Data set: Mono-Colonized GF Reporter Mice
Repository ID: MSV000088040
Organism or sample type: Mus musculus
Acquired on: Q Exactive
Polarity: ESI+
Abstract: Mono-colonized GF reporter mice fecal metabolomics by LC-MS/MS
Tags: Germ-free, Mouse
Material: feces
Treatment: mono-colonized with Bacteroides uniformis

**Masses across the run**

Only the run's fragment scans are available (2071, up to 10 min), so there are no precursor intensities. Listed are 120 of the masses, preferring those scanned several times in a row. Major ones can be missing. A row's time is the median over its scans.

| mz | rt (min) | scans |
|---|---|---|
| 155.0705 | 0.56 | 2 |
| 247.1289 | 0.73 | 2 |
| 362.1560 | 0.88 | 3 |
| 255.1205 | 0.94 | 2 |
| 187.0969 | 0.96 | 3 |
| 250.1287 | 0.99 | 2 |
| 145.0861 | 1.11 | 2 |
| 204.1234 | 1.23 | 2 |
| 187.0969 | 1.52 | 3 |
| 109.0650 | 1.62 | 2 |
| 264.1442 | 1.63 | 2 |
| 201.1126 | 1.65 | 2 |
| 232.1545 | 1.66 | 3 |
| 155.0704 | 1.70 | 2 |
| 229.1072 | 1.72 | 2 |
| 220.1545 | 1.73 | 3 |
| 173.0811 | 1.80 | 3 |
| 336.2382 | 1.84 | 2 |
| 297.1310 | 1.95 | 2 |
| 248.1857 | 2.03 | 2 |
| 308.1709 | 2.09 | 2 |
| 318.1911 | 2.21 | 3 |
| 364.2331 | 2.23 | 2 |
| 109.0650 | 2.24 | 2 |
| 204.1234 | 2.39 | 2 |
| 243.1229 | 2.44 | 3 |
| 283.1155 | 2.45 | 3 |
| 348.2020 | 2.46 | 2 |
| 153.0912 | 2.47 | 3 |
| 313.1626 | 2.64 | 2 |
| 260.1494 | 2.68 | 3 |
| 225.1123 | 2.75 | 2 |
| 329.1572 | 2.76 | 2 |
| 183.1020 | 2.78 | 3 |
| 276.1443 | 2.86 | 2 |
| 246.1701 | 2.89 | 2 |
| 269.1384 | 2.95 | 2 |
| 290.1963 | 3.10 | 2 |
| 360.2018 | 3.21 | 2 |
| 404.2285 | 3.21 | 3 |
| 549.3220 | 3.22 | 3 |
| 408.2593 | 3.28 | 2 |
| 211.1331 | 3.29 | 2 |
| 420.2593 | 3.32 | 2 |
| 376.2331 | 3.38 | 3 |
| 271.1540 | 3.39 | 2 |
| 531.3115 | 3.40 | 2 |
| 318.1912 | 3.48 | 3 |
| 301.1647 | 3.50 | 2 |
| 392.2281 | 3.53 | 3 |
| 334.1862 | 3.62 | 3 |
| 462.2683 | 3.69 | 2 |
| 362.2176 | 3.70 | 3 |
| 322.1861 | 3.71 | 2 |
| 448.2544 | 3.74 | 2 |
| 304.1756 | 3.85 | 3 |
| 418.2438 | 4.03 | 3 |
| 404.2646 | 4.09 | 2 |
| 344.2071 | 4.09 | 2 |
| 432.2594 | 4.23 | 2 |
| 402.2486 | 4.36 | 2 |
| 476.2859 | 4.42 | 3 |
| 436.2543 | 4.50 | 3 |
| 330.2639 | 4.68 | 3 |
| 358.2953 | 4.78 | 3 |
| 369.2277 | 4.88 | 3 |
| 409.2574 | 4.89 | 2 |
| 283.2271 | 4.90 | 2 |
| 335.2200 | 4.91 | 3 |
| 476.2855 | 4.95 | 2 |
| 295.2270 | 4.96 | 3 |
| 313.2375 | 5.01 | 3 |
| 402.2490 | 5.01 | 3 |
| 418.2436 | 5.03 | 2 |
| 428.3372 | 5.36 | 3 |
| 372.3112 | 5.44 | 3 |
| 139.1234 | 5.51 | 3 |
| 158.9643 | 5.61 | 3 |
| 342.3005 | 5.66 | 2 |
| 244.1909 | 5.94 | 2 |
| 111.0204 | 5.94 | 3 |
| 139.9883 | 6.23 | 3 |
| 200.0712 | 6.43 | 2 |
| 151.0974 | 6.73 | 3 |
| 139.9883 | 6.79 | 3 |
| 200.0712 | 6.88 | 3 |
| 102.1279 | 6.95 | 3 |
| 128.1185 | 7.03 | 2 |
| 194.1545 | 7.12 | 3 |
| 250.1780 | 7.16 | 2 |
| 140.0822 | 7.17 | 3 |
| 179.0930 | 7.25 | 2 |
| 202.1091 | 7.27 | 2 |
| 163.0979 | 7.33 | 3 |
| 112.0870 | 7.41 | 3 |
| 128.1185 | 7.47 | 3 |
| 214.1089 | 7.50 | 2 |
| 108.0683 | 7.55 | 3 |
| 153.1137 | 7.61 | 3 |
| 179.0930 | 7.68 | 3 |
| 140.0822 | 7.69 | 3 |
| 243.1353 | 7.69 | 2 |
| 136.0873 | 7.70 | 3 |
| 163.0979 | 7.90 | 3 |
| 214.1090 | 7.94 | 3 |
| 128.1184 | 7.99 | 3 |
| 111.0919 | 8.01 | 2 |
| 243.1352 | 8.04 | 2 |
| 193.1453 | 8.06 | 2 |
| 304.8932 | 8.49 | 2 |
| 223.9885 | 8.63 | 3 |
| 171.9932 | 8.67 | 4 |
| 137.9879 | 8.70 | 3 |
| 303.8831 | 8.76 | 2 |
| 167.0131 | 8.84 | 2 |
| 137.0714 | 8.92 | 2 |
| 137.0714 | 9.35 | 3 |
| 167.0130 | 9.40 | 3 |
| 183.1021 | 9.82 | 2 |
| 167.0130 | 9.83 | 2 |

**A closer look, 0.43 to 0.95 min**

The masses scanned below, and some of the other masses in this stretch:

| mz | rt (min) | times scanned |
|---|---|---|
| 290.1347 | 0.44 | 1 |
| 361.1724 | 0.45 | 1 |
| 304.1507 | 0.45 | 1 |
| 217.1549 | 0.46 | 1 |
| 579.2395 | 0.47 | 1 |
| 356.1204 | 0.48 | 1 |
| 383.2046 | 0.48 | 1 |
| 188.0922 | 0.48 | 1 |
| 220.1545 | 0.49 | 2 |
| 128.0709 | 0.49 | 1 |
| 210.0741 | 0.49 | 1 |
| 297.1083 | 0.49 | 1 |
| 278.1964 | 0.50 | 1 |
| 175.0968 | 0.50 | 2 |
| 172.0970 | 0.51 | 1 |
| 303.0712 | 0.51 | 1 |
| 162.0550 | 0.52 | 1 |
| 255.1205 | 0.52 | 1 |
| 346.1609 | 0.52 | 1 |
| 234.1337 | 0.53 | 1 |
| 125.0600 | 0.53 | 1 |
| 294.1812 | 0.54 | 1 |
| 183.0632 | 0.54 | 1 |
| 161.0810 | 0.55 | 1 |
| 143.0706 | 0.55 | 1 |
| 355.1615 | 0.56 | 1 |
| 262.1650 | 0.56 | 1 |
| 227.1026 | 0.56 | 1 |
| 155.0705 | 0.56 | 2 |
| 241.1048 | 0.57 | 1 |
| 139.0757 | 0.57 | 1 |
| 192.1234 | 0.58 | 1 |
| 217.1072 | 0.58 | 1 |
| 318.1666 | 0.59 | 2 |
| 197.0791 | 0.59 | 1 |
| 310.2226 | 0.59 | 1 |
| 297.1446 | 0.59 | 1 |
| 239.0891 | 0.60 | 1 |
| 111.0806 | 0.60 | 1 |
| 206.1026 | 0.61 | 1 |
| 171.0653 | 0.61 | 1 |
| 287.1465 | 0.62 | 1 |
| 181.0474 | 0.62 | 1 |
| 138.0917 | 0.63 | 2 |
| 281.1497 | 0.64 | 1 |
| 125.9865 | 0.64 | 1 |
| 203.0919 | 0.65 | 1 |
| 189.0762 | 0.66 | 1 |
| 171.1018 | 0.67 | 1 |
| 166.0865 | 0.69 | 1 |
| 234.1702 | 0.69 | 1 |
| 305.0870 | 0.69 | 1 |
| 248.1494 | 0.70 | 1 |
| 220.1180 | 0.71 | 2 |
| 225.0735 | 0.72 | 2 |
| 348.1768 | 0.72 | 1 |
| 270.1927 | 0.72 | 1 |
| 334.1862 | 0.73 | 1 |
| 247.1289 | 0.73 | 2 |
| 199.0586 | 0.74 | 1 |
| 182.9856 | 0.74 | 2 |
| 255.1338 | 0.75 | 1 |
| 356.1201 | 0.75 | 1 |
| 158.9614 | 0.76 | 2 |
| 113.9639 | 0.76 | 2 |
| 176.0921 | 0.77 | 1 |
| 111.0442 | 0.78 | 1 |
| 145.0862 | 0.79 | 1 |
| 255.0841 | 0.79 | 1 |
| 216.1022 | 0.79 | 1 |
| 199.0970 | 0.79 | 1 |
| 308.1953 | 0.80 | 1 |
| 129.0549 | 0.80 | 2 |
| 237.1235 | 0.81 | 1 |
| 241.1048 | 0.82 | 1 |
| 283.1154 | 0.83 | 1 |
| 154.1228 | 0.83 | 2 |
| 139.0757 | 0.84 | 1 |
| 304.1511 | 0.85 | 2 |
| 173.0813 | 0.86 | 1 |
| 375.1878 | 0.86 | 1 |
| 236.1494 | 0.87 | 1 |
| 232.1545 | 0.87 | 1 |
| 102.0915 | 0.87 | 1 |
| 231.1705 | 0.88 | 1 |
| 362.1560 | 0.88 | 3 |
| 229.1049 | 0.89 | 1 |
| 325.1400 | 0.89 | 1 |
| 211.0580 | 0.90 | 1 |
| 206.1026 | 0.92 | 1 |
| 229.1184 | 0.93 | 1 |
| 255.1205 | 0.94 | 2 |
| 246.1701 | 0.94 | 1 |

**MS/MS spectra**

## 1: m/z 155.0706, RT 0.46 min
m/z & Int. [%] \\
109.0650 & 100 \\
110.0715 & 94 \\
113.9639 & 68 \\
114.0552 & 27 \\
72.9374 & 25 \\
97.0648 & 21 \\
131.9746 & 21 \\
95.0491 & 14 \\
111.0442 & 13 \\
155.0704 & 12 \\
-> Best ion formula, uncertain: C8H11O3+.

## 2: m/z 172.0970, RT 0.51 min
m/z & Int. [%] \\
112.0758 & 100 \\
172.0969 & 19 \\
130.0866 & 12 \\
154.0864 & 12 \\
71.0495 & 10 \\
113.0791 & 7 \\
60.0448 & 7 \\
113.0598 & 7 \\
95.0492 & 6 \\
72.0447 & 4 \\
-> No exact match. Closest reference: pantothenic acid, CC(C)(CO)C(O)C(=O)NCCC(=O)O ([M+H-2H2O]+ 184.0968), shifted by -12.0000 (-C). That gives C8H14NO3+. Treat the relationship as a lead only.
Annotated peaks:
- 95.0492 C6H7O+ loss of C2H7NO2
- 112.0758 C6H10NO+ loss of C2H4O2
- 113.0598 C6H9O2+ loss of C2H5NO
- 130.0866 C6H12NO2+ loss of C2H2O
- 154.0864 C8H12NO2+ loss of H2O
- 172.0969 C8H14NO3+ precursor

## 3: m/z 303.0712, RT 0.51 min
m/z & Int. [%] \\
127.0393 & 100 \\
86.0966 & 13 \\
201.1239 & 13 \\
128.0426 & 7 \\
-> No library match. No confident formula. Precursor loses C6H8O6 to 127.0393. Fragments with one fitting formula: 127.0393 C6H7O3+, 86.0966 C5H12N+.

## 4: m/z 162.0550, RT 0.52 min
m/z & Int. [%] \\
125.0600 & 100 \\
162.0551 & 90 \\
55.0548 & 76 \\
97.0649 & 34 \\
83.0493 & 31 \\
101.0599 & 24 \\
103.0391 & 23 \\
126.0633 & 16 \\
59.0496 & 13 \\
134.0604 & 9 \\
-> Composition C9H8NO2+; not identified further. A better scan would help confirm this.

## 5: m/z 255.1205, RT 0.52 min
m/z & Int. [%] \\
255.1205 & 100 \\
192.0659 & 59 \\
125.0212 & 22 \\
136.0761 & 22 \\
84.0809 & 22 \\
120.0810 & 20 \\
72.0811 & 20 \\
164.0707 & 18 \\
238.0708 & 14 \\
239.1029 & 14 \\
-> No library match. No confident formula. Fragments with one fitting formula: 136.0761 C8H10NO+, 120.0810 C8H10N+, 84.0809 C5H10N+, 72.0811 C4H10N+. Commonly read as 136.0761 (tyrosine immonium), 120.0810 (phenylalanine immonium), 84.0809 (lysine or pipecolate immonium), though other structures fit.

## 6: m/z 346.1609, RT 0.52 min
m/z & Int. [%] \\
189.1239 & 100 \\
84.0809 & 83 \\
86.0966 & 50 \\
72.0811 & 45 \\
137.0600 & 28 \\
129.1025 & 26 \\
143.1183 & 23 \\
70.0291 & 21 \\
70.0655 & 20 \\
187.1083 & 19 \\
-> Ion C14H24N3O7+, likely [M+H]+ of C14H23N3O7; structure open.
Annotated peaks:
- 70.0291 C3H4NO+
- 70.0655 C4H8N+
- 72.0811 C4H10N+
- 84.0809 C5H10N+
- 86.0966 C5H12N+
- 129.1025 C6H13N2O+
- 137.0600 C8H9O2+
- 143.1183 C7H15N2O+
- 187.1083 C8H15N2O3+
- 189.1239 C8H17N2O3+
Candidates for C14H23N3O7 [M+H]+, with the chance of each:
- CC(=O)NCCCCC(NC(=O)C(CC(=O)O)NC(C)=O)C(=O)O (in silico), p=0.15
- other, p=0.85

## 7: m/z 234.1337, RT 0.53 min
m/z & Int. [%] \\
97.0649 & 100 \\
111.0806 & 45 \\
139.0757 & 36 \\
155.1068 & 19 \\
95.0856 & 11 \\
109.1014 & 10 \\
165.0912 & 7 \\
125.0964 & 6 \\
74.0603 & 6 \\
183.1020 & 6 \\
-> Composition C10H20NO5+; not identified further.
Annotated peaks:
- 95.0856 C7H11+
- 97.0649 C6H9O+
- 109.1014 C8H13+
- 111.0806 C7H11O+
- 125.0964 C8H13O+
- 139.0757 C8H11O2+
- 155.1068 C9H15O2+ loss of CH5NO3

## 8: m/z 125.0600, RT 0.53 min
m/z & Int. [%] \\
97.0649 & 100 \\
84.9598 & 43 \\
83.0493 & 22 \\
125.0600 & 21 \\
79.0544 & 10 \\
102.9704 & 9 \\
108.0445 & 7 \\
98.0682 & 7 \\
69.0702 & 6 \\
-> Composition C7H9O2+; not identified further.
Annotated peaks:
- 69.0702 C5H9+ loss of C2O2
- 79.0544 C6H7+ loss of CH2O2
- 83.0493 C5H7O+ loss of C2H2O
- 97.0649 C6H9O+ loss of CO
- 125.0600 C7H9O2+ precursor

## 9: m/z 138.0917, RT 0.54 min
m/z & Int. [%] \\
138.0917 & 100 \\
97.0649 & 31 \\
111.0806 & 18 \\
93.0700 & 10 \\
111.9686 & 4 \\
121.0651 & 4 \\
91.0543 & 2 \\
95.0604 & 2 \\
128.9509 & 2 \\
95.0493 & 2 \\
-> Composition C8H12NO+; not identified further. A better scan would help confirm this.
Annotated peaks:
- 91.0543 C7H7+ loss of CH5NO
- 93.0700 C7H9+ loss of CH3NO
- 95.0493 C6H7O+ loss of C2H5N
- 97.0649 C6H9O+ loss of C2H3N
- 111.0806 C7H11O+ loss of HCN
- 121.0651 C8H9O+ loss of NH3
- 138.0917 C8H12NO+ precursor

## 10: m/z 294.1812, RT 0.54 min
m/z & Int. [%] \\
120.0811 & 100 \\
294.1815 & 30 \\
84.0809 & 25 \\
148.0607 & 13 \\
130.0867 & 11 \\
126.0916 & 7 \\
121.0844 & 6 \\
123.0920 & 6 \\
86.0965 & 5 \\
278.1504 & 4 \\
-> Best ion formula, uncertain: C15H24N3O3+.
Annotated peaks:
- 84.0809 C5H10N+
- 86.0965 C5H12N+
- 120.0811 C8H10N+
- 126.0916 C7H12NO+
- 130.0867 C6H12NO2+
- 278.1504 C14H20N3O3+ loss of CH4
- 294.1815 C15H24N3O3+ precursor
Candidates for C15H23N3O3 [M+H]+, with the chance of each:
- phenylalanyllysine, NCCCCC(NC(=O)C(N)Cc1ccccc1)C(=O)O, p=0.41
- other, p=0.59

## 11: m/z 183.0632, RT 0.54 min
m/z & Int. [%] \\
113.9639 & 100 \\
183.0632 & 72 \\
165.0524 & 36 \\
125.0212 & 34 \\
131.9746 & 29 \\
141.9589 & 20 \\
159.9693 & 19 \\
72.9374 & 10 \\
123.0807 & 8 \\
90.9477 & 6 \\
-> Composition C7H12NaO4+; not identified further. This ion alone may not settle the call. Some main peaks are unassigned, so the spectrum may be mixed.

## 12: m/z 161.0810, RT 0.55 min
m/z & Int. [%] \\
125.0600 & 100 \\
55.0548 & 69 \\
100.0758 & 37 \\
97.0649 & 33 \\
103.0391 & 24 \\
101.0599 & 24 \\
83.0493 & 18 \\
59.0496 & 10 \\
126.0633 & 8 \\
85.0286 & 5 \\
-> Ion C7H13O4+, likely [M+H]+ of C7H12O4; structure open.
Annotated peaks:
- 55.0548 C4H7+
- 59.0496 C3H7O+
- 83.0493 C5H7O+ loss of C2H6O3
- 85.0286 C4H5O2+ loss of C3H8O2
- 97.0649 C6H9O+ loss of CH2O2 + H2O
- 101.0599 C5H9O2+ loss of C2H4O2
- 103.0391 C4H7O3+ loss of C3H6O
- 125.0600 C7H9O2+ loss of 2 H2O

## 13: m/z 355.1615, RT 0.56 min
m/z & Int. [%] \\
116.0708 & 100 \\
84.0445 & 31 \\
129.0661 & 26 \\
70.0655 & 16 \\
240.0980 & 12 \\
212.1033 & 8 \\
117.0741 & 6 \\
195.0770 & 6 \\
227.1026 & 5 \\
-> Ion C15H23N4O6+, likely [M+H]+ of C15H22N4O6; structure open. Likely class: Polypeptides.
Annotated peaks:
- 70.0655 C4H8N+
- 84.0445 C4H6NO+
- 116.0708 C5H10NO2+
- 129.0661 C5H9N2O2+
- 195.0770 C9H11N2O3+
- 212.1033 C9H14N3O3+
- 227.1026 C10H15N2O4+
- 240.0980 C10H14N3O4+
Candidates for C15H22N4O6 [M+H]+, with the chance of each:
- NC(=O)CCC(NC(=O)C1CCC(=O)N1)C(=O)N1CCCC1C(=O)O (in silico), p=0.22
- other, p=0.78

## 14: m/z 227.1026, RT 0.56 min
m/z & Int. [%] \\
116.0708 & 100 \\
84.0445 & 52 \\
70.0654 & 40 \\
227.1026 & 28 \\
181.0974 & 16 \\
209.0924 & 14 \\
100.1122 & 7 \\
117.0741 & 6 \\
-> Putatively PyroGlu-Pro (C10H14N2O4, [M+H]+): N1(C(=O)C2CCC(=O)N2)CCCC1C(=O)O No standard was run, so an isomer is possible.
Annotated peaks:
- 70.0654 C4H8N+ pyrrolinium (proline/pyrrolidine immonium)
- 84.0445 C4H6NO+ from *C1CCC(=O)N1
- 116.0708 C5H10NO2+
- 181.0974 C9H13N2O2+ loss of CH2O2
- 209.0924 C10H13N2O3+ loss of H2O
- 227.1026 C10H15N2O4+ precursor

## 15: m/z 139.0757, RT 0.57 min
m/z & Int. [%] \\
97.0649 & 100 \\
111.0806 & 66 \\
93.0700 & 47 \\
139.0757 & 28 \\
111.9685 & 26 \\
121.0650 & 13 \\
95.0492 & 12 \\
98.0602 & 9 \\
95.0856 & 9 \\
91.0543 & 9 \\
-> Composition C8H11O2+; not identified further.
Annotated peaks:
- 91.0543 C7H7+ loss of CH4O2
- 93.0700 C7H9+ loss of CH2O2
- 95.0492 C6H7O+ loss of C2H4O
- 95.0856 C7H11+ loss of CO2
- 97.0649 C6H9O+ loss of C2H2O
- 111.0806 C7H11O+ loss of CO
- 121.0650 C8H9O+ loss of H2O
- 139.0757 C8H11O2+ precursor

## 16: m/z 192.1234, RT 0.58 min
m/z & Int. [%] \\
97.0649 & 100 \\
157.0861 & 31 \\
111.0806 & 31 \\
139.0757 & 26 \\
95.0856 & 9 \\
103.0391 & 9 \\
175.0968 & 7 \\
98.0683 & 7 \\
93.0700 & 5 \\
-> Ion C8H18NO4+, likely [M+NH4]+ of C8H14O4; structure open.
Annotated peaks:
- 93.0700 C7H9+
- 95.0856 C7H11+
- 97.0649 C6H9O+
- 103.0391 C4H7O3+ loss of C4H11NO
- 111.0806 C7H11O+
- 139.0757 C8H11O2+ loss of 2 H2O + NH3
- 157.0861 C8H13O3+ loss of H2O + NH3
- 175.0968 C8H15O4+ loss of NH3

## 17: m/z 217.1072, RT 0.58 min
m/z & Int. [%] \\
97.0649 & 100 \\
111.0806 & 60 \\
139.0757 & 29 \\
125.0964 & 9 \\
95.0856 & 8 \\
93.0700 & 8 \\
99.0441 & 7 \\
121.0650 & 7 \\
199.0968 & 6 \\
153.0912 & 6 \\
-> Composition C10H17O5+; not identified further.
Annotated peaks:
- 93.0700 C7H9+
- 95.0856 C7H11+
- 97.0649 C6H9O+
- 99.0441 C5H7O2+
- 111.0806 C7H11O+
- 121.0650 C8H9O+
- 125.0964 C8H13O+ loss of C2H4O4
- 139.0757 C8H11O2+ loss of C2H6O3
- 153.0912 C9H13O2+ loss of CH2O2 + H2O
- 199.0968 C10H15O4+ loss of H2O

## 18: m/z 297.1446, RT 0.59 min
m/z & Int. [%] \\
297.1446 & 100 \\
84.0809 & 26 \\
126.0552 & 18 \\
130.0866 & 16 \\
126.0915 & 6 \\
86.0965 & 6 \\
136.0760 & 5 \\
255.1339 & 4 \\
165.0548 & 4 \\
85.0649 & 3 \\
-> Ion C14H21N2O5+, likely [M+H]+ of C14H20N2O5; structure open. Likely class: Carboxylic acids and derivatives.
Annotated peaks:
- 84.0809 C5H10N+
- 85.0649 C5H9O+
- 86.0965 C5H12N+
- 126.0552 C6H8NO2+
- 126.0915 C7H12NO+
- 130.0866 C6H12NO2+
- 136.0760 C8H10NO+
- 165.0548 C9H9O3+
- 255.1339 C12H19N2O4+ loss of C2H2O
- 297.1446 C14H21N2O5+ precursor
Candidates, with the chance of each:
- CC(=O)NC(CCCCn1cc(O)c(=O)cc1C)C(=O)O as [M+H]+ (in silico), p=0.07
- CC(=O)NC(CCCC[n+]1cc(O)cc(CO)c1)C(=O)O as [M]+, p=0.04
- CC(=O)NC(CCCCn1ccc(=O)c(O)c1C)C(=O)O as [M+H]+ (in silico), p=0.04
- other, p=0.85

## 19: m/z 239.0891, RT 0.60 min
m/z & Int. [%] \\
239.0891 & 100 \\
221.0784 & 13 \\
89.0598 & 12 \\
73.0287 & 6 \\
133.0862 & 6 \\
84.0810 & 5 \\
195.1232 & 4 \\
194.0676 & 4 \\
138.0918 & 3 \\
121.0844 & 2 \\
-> C8H11N6O3+ fits the precursor's mass; [M+H]+ of C8H10N6O3. Structure not assigned.
Annotated peaks:
- 73.0287 C3H5O2+
- 84.0810 C5H10N+
- 89.0598 C4H9O2+
- 194.0676 C7H8N5O2+ loss of CH3NO
- 221.0784 C8H9N6O2+ loss of H2O
- 239.0891 C8H11N6O3+ precursor

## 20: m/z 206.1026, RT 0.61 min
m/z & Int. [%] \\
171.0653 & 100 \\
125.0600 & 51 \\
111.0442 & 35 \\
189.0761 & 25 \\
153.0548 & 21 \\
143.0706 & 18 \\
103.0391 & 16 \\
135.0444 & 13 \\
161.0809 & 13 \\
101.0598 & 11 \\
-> Ion C8H16NO5+, likely [M+NH4]+ of C8H12O5; structure open.
Annotated peaks:
- 101.0598 C5H9O2+
- 103.0391 C4H7O3+
- 111.0442 C6H7O2+
- 125.0600 C7H9O2+
- 135.0444 C8H7O2+
- 143.0706 C7H11O3+ loss of CH5NO2
- 153.0548 C8H9O3+ loss of 2 H2O + NH3
- 161.0809 C7H13O4+ loss of CH3NO
- 171.0653 C8H11O4+ loss of H2O + NH3
- 189.0761 C8H13O5+ loss of NH3

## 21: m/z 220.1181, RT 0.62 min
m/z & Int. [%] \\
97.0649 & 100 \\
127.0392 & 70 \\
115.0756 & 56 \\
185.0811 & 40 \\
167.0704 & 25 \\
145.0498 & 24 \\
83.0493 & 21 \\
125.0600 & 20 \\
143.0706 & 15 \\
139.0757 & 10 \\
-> Ion C9H18NO5+, likely [M+NH4]+ of C9H14O5; structure open.
Annotated peaks:
- 83.0493 C5H7O+
- 97.0649 C6H9O+
- 115.0756 C6H11O2+
- 125.0600 C7H9O2+
- 127.0392 C6H7O3+
- 139.0757 C8H11O2+
- 143.0706 C7H11O3+ loss of C2H7NO2
- 145.0498 C6H9O4+ loss of C3H9NO
- 167.0704 C9H11O3+ loss of 2 H2O + NH3
- 185.0811 C9H13O4+ loss of H2O + NH3

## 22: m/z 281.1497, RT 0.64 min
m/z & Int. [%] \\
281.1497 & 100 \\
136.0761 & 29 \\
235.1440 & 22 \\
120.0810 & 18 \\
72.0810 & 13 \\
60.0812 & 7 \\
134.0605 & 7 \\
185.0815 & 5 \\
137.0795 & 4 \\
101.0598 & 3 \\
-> Composition C14H21N2O4+; not identified further. Likely class: Carboxylic acids and derivatives.
Annotated peaks:
- 60.0812 C3H10N+
- 72.0810 C4H10N+
- 101.0598 C5H9O2+
- 120.0810 C8H10N+
- 134.0605 C8H8NO+
- 136.0761 C8H10NO+
- 185.0815 C9H13O4+ loss of C5H8N2
- 235.1440 C13H19N2O2+ loss of CH2O2
- 281.1497 C14H21N2O4+ precursor

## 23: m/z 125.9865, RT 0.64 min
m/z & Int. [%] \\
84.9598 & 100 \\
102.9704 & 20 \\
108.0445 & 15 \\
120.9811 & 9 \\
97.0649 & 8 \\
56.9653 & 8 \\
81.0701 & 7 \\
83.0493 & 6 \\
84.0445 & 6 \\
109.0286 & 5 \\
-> Likely calcium adduct ion: CaC3H4NO2+.

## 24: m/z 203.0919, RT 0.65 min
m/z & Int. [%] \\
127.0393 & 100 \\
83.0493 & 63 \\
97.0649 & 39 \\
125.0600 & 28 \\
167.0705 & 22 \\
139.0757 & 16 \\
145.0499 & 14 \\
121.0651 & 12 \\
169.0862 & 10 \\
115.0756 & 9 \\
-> Appears at about the same time as scan 21, and together they fit one molecule, C9H14O5, as [M+NH4]+ there and [M+H]+ here. That would make the ion C9H15O5+.
Annotated peaks:
- 83.0493 C5H7O+
- 97.0649 C6H9O+
- 115.0756 C6H11O2+ loss of C3H4O3
- 121.0651 C8H9O+
- 125.0600 C7H9O2+ loss of C2H6O3
- 127.0393 C6H7O3+ loss of C3H8O2
- 139.0757 C8H11O2+ loss of CH2O2 + H2O
- 145.0499 C6H9O4+ loss of C3H6O
- 167.0705 C9H11O3+ loss of 2 H2O

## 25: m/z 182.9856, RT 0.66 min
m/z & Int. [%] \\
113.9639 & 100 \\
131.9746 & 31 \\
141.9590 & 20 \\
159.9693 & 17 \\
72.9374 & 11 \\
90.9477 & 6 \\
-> Reads as inorganic or metal-containing ion.

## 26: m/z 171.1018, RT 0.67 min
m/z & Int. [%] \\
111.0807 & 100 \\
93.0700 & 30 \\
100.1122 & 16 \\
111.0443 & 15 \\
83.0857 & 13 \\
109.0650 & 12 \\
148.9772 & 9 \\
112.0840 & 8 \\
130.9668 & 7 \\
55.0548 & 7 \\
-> Ion C9H15O3+, likely [M+H]+ of C9H14O3; structure open.
Annotated peaks:
- 55.0548 C4H7+
- 83.0857 C6H11+ loss of C3H4O3
- 93.0700 C7H9+ loss of C2H6O3
- 109.0650 C7H9O+ loss of C2H6O2
- 111.0443 C6H7O2+ loss of C3H8O
- 111.0807 C7H11O+ loss of C2H4O2

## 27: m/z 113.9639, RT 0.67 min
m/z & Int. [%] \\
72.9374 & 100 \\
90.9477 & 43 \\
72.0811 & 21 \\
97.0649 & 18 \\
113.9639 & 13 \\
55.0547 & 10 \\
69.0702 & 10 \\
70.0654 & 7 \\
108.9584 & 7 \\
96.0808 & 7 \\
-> Likely iron adduct ion: FeC2H4NO+.

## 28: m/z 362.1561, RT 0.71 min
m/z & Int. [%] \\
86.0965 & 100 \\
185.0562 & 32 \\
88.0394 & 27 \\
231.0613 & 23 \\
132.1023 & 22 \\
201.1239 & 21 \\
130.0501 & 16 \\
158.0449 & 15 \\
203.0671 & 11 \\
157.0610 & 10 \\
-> Ion C14H24N3O8+, likely [M+H]+ of C14H23N3O8; structure open.
Annotated peaks:
- 86.0965 C5H12N+
- 88.0394 C3H6NO2+
- 130.0501 C5H8NO3+
- 132.1023 C6H14NO2+
- 157.0610 C6H9N2O3+
- 158.0449 C6H8NO4+
- 185.0562 C7H9N2O4+
- 201.1239 C9H17N2O3+
- 203.0671 C7H11N2O5+
- 231.0613 C8H11N2O6+
Candidates for C14H23N3O8 [M+H]+, with the chance of each:
- Asp-Asp-Ile, CCC(C)C(NC(=O)C(CC(=O)O)NC(=O)C(N)CC(=O)O)C(=O)O, p=0.15
- Asp-Asp-Leu, CC(C)CC(NC(=O)C(CC(=O)O)NC(=O)C(N)CC(=O)O)C(=O)O, p=0.14
- other, p=0.71

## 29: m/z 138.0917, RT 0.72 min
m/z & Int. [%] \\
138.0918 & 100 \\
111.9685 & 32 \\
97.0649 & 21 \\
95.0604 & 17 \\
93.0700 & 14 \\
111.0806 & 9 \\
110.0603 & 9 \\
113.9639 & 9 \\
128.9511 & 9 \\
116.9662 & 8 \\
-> Composition C8H12NO+; not identified further. A better scan would help confirm this.

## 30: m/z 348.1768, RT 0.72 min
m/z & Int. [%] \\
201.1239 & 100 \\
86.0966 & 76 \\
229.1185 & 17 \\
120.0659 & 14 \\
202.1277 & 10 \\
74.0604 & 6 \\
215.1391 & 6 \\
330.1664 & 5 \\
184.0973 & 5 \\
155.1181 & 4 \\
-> Ion C14H26N3O7+, likely [M+H]+ of C14H25N3O7; structure open.
Annotated peaks:
- 74.0604 C3H8NO+
- 86.0966 C5H12N+
- 120.0659 C4H10NO3+
- 155.1181 C8H15N2O+
- 184.0973 C9H14NO3+
- 201.1239 C9H17N2O3+
- 215.1391 C10H19N2O3+
- 229.1185 C10H17N2O4+
- 330.1664 C14H24N3O6+ loss of H2O
Candidates for C14H25N3O7 [M+H]+, with the chance of each:
- Asp-Leu-Thr, CC(C)CC(NC(=O)C(N)CC(=O)O)C(=O)NC(C(=O)O)C(C)O, p=0.20
- Asp-Ile-Thr, CCC(C)C(NC(=O)C(N)CC(=O)O)C(=O)NC(C(=O)O)C(C)O, p=0.13
- other, p=0.67

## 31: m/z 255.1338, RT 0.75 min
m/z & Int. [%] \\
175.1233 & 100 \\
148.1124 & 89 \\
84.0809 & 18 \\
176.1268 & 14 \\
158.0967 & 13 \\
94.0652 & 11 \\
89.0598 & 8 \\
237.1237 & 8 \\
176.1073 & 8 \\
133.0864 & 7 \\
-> [M+H]+ of C12H18N2O4; best candidate, uncertain: pyrraline, NC(CCCCn1c(C=O)ccc1CO)C(=O)O. Likely class: Carboxylic acids and derivatives.
Annotated peaks:
- 84.0809 C5H10N+
- 89.0598 C4H9O2+
- 94.0652 C6H8N+
- 133.0864 C6H13O3+
- 148.1124 C10H14N+
- 158.0967 C11H12N+
- 175.1233 C11H15N2+ loss of CH4O4
- 176.1073 C11H14NO+ loss of CH5NO3
- 237.1237 C12H17N2O3+ loss of H2O
Candidates for C12H18N2O4 [M+H]+, with the chance of each:
- pyrraline, NC(CCCCn1c(C=O)ccc1CO)C(=O)O, p=0.68
- NC(CCCCc1cc(CO)[nH]c1C=O)C(=O)O, p=0.04
- other, p=0.28

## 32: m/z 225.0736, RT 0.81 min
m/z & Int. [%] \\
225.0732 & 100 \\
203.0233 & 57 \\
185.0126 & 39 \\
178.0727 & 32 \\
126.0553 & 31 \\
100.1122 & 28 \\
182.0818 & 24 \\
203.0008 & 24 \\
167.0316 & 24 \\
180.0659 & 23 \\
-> Comes out with scan 21, and together they fit one molecule, C9H14O5, as [M+NH4]+ there and [M+Na]+ here. Going by this scan only: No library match. No confident formula.

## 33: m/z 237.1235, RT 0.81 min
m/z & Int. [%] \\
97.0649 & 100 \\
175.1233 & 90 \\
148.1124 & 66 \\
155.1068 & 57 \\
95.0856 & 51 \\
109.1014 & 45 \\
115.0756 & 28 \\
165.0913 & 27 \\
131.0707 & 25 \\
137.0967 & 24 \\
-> Appears at about the same time as scan 31, and together they fit one molecule, C12H18N2O4, as [M+H]+ there and [M+H-H2O]+ here. The ion is then C12H17N2O3+.
Annotated peaks:
- 95.0856 C7H11+
- 97.0649 C6H9O+
- 109.1014 C8H13+
- 115.0756 C6H11O2+
- 131.0707 C6H11O3+
- 148.1124 C10H14N+ loss of C2H3NO3
- 155.1068 C9H15O2+ loss of C3H2N2O
- 165.0913 C10H13O2+ loss of C2H4N2O
- 175.1233 C11H15N2+ loss of CH2O3

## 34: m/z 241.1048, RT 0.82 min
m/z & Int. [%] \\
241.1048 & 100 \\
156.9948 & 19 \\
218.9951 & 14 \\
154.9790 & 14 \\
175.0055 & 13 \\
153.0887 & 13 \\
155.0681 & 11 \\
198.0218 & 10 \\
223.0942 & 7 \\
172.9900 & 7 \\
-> Best ion formula, uncertain: C10H18NaO5+. The call may need more than this one scan.

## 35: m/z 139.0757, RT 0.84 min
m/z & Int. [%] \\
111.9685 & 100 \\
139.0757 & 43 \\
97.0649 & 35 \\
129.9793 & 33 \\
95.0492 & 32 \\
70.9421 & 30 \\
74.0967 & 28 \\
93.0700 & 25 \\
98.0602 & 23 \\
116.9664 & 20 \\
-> Best ion formula, uncertain: C8H11O2+. This ion alone may not settle the call.

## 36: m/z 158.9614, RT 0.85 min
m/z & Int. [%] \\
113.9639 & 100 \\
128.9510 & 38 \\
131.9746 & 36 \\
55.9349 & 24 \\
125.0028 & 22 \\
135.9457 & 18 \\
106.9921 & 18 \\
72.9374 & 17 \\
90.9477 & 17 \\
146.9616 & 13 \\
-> Reads as salt cluster ion.

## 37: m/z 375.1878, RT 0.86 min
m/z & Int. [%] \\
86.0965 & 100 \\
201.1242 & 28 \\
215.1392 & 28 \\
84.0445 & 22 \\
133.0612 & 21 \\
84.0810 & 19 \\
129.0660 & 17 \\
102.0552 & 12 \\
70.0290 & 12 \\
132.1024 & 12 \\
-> Ion C15H27N4O7+, likely [M+H]+ of C15H26N4O7; structure open.
Annotated peaks:
- 70.0290 C3H4NO+
- 84.0445 C4H6NO+
- 84.0810 C5H10N+
- 86.0965 C5H12N+
- 102.0552 C4H8NO2+
- 129.0660 C5H9N2O2+
- 132.1024 C6H14NO2+
- 133.0612 C4H9N2O3+
- 201.1242 C9H17N2O3+
- 215.1392 C10H19N2O3+
Candidates for C15H26N4O7 [M+H]+, with the chance of each:
- Leu-Glu-Asn, CC(C)CC(N)C(=O)NC(CCC(=O)O)C(=O)NC(CC(N)=O)C(=O)O, p=0.05
- Leu-Asp-Gln, CC(C)CC(N)C(=O)NC(CC(=O)O)C(=O)NC(CCC(N)=O)C(=O)O, p=0.03
- Ile-Glu-Asn, CCC(C)C(N)C(=O)NC(CCC(=O)O)C(=O)NC(CC(N)=O)C(=O)O, p=0.03
- other, p=0.89

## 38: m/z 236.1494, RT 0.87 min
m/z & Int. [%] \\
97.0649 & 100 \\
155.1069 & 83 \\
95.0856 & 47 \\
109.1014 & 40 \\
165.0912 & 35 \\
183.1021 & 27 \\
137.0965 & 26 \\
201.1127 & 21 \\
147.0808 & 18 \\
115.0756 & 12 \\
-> Ion C10H22NO5+, likely [M+NH4]+ of C10H18O5; structure open.
Annotated peaks:
- 95.0856 C7H11+
- 97.0649 C6H9O+
- 109.1014 C8H13+
- 115.0756 C6H11O2+
- 147.0808 C10H11O+
- 155.1069 C9H15O2+
- 165.0912 C10H13O2+
- 183.1021 C10H15O3+ loss of 2 H2O + NH3
- 201.1127 C10H17O4+ loss of H2O + NH3

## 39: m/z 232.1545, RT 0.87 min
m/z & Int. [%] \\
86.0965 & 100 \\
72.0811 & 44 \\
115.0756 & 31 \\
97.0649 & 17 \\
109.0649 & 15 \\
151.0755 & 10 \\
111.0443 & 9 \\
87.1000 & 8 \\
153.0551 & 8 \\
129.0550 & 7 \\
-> Composition C11H22NO4+; not identified further.
Annotated peaks:
- 72.0811 C4H10N+
- 86.0965 C5H12N+
- 97.0649 C6H9O+
- 109.0649 C7H9O+
- 111.0443 C6H7O2+
- 115.0756 C6H11O2+
- 129.0550 C6H9O3+
- 151.0755 C9H11O2+

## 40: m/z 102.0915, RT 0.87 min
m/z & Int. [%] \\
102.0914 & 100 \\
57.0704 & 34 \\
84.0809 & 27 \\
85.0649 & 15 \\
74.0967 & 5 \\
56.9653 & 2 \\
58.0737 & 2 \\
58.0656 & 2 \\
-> Composition C5H12NO+; not identified further.
Annotated peaks:
- 57.0704 C4H9+ loss of CH3NO
- 58.0656 C3H8N+ loss of C2H4O
- 74.0967 C4H12N+ loss of CO
- 84.0809 C5H10N+ loss of H2O
- 85.0649 C5H9O+ loss of NH3
- 102.0914 C5H12NO+ precursor

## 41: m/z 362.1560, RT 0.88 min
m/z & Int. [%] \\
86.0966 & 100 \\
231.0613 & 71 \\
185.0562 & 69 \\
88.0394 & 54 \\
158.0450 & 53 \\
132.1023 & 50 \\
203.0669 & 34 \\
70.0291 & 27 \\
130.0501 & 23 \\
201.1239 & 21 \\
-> Ion C14H24N3O8+, likely [M+H]+ of C14H23N3O8; structure open.
Annotated peaks:
- 70.0291 C3H4NO+
- 86.0966 C5H12N+
- 88.0394 C3H6NO2+
- 130.0501 C5H8NO3+
- 132.1023 C6H14NO2+
- 158.0450 C6H8NO4+
- 185.0562 C7H9N2O4+
- 201.1239 C9H17N2O3+
- 203.0669 C7H11N2O5+
- 231.0613 C8H11N2O6+
Candidates for C14H23N3O8 [M+H]+, with the chance of each:
- Asp-Asp-Ile, CCC(C)C(NC(=O)C(CC(=O)O)NC(=O)C(N)CC(=O)O)C(=O)O, p=0.12
- Asp-Asp-Leu, CC(C)CC(NC(=O)C(CC(=O)O)NC(=O)C(N)CC(=O)O)C(=O)O, p=0.11
- other, p=0.77

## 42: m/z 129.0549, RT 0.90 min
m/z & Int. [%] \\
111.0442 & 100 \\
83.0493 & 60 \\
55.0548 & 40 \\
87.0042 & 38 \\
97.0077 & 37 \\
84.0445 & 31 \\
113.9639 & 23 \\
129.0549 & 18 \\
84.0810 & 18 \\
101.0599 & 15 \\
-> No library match. No confident formula. Precursor loses H2O to 111.0442, CO to 101.0599, CH2O2 to 83.0493, C2H2O3 to 55.0548. Fragments with one fitting formula: 111.0442 C6H7O2+, 101.0599 C5H9O2+, 84.0445 C4H6NO+, 83.0493 C5H7O+, 55.0548 C4H7+. Commonly read as 84.0445 (glutamate or glutamine fragment), though other structures fit.

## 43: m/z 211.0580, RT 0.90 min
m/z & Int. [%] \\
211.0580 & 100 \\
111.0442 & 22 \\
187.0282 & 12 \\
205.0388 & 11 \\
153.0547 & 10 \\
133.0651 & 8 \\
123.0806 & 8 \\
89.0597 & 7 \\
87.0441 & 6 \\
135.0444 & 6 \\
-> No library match. No confident formula. Fragments with one fitting formula: 111.0442 C6H7O2+, 89.0597 C4H9O2+, 87.0441 C4H7O2+. Commonly read as 89.0597 (polyethylene glycol unit), though other structures fit.

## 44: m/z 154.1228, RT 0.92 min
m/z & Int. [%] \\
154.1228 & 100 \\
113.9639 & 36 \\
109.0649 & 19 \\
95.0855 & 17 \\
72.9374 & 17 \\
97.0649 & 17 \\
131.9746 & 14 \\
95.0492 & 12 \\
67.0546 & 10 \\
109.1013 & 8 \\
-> Composition C9H16NO+; not identified further.

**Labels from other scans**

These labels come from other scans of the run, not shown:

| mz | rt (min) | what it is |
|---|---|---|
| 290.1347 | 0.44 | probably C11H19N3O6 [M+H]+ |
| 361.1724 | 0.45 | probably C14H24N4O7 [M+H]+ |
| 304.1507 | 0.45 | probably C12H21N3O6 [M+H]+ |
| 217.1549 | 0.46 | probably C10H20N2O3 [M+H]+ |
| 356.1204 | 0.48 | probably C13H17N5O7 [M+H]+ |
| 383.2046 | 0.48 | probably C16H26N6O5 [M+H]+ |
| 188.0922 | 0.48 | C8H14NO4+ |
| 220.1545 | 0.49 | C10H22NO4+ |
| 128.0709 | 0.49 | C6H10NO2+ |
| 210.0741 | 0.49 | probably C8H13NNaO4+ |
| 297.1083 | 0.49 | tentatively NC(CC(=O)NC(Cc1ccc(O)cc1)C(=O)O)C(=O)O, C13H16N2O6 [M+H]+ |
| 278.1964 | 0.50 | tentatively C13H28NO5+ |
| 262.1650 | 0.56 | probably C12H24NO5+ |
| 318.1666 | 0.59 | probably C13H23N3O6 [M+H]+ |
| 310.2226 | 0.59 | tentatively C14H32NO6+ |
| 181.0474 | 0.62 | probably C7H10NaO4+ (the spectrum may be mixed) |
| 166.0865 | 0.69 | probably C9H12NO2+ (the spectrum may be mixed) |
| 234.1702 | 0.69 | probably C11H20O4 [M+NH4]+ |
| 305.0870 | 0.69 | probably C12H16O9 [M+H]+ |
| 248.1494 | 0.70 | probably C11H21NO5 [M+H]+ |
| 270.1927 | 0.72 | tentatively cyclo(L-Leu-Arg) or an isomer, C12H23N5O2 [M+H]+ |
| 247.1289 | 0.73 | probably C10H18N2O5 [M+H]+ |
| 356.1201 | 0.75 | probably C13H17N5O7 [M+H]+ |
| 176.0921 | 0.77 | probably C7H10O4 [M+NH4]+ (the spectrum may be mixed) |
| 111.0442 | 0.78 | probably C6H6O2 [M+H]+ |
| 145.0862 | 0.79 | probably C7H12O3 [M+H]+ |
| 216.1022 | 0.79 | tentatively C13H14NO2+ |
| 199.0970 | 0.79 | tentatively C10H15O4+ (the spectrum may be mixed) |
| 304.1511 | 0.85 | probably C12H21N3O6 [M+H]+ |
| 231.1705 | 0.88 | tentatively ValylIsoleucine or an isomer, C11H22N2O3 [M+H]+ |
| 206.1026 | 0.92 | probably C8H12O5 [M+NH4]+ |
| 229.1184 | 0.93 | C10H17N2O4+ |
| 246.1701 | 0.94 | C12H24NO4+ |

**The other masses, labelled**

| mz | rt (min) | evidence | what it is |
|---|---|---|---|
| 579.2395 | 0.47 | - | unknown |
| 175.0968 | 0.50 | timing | probably [M+H]+ of the molecule that gives 192.1234 (C8H14O4) |
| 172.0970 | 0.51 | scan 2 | C8H14NO3+ |
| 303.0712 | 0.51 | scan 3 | unknown |
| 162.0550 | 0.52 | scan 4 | probably C9H8NO2+ |
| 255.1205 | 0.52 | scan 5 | unknown |
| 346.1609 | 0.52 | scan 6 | probably C14H23N3O7 [M+H]+ |
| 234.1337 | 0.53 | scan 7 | C10H20NO5+ |
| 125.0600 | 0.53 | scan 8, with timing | probably [M+H-2H2O]+ of the molecule that gives 161.0810 (C7H12O4) |
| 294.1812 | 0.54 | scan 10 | tentatively C15H24N3O3+ |
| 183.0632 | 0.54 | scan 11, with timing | probably [M+Na]+ of the molecule that gives 161.0810 (C7H12O4) |
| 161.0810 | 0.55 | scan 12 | probably C7H12O4 [M+H]+ |
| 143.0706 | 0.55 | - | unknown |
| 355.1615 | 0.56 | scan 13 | probably C15H22N4O6 [M+H]+ |
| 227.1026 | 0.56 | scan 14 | putatively PyroGlu-Pro, C10H14N2O4 [M+H]+ |
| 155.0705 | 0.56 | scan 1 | tentatively C8H11O3+ |
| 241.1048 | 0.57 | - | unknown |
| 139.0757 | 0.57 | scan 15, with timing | probably [M+H-2H2O]+ of the molecule that gives 192.1234 (C8H14O4) |
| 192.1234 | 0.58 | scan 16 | probably C8H14O4 [M+NH4]+ |
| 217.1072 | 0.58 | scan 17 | C10H17O5+ |
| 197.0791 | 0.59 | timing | probably [M+Na]+ of the molecule that gives 192.1234 (C8H14O4) |
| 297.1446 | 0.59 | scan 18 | probably C14H20N2O5 [M+H]+ |
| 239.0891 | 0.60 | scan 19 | probably C8H10N6O3 [M+H]+ |
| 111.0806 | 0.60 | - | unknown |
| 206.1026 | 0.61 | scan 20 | probably C8H12O5 [M+NH4]+ |
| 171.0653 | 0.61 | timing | probably [M+H-H2O]+ of the molecule that gives 206.1026 (C8H12O5) |
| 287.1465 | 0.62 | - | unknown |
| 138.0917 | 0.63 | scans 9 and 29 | probably C8H12NO+ |
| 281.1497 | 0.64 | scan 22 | C14H21N2O4+ |
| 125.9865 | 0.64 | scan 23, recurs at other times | probably a calcium adduct ion (perhaps background, or a peak's tail) |
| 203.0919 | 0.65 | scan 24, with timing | probably [M+H]+ of the molecule that gives 220.1180 (C9H14O5) |
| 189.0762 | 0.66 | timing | probably [M+H]+ of the molecule that gives 206.1026 (C8H12O5) |
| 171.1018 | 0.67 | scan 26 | probably C9H14O3 [M+H]+ |
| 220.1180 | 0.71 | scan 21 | probably C9H14O5 [M+NH4]+ |
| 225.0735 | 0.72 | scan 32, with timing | probably [M+Na]+ of the molecule that gives 220.1180 (C9H14O5) |
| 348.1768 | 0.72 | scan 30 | probably C14H25N3O7 [M+H]+ |
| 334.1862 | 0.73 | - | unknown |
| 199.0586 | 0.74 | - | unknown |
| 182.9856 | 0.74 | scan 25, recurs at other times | probably an inorganic or metal-containing ion (perhaps background, or a peak's tail) |
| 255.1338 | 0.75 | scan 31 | tentatively pyrraline, C12H18N2O4 [M+H]+ |
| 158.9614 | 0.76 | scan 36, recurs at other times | probably a salt cluster ion (perhaps background, or a peak's tail) |
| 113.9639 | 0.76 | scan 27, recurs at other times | probably an iron adduct ion (perhaps background, or a peak's tail) |
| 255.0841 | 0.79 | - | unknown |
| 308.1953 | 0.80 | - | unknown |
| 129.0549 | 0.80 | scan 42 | unknown |
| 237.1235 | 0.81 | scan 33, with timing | probably [M+H-H2O]+ of the molecule that gives 255.1338 (tentatively pyrraline) |
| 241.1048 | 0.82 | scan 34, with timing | probably [M+Na]+ of the molecule that gives 236.1494 (C10H18O5) |
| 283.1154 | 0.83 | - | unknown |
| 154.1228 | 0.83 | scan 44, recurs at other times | probably C9H16NO+ (perhaps background, or a peak's tail) |
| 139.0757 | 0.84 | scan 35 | tentatively C8H11O2+ |
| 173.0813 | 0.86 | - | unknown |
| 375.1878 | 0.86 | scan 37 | probably C15H26N4O7 [M+H]+ |
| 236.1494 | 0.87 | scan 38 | probably C10H18O5 [M+NH4]+ |
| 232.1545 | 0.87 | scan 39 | C11H22NO4+ |
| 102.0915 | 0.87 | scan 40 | C5H12NO+ |
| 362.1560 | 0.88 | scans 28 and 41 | probably C14H23N3O8 [M+H]+ |
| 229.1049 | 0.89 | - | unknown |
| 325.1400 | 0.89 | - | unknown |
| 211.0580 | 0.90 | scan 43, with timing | probably [M+Na]+ of the molecule that gives 206.1026 (C8H12O5) |
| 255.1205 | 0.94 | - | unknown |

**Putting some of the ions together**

- At 0.55 min, 3 masses probably come from one molecule, C7H12O4: 161.0810 [M+H]+, 183.0632 [M+Na]+ and 125.0600 [M+H-2H2O]+.
- At 0.58 min, 4 masses probably come from one molecule, C8H14O4: 192.1234 [M+NH4]+, 175.0968 [M+H]+, 197.0791 [M+Na]+ and 139.0757 [M+H-2H2O]+.
- At 0.61 min, 3 masses probably come from one molecule, C8H12O5: 206.1026 [M+NH4]+, 189.0762 [M+H]+ and 171.0653 [M+H-H2O]+.
- At 0.71 min, 3 masses probably come from one molecule, C9H14O5: 220.1180 [M+NH4]+, 203.0919 [M+H]+ and 225.0735 [M+Na]+.
- At 0.75 min, 2 masses probably come from one molecule, tentatively pyrraline (C12H18N2O4): 255.1338 [M+H]+ and 237.1235 [M+H-H2O]+.
- At 0.87 min, 2 masses probably come from one molecule, C10H18O5: 236.1494 [M+NH4]+ and 241.1048 [M+Na]+.
- At 0.92 min, 2 masses probably come from one molecule, C8H12O5: 206.1026 [M+NH4]+ and 211.0580 [M+Na]+.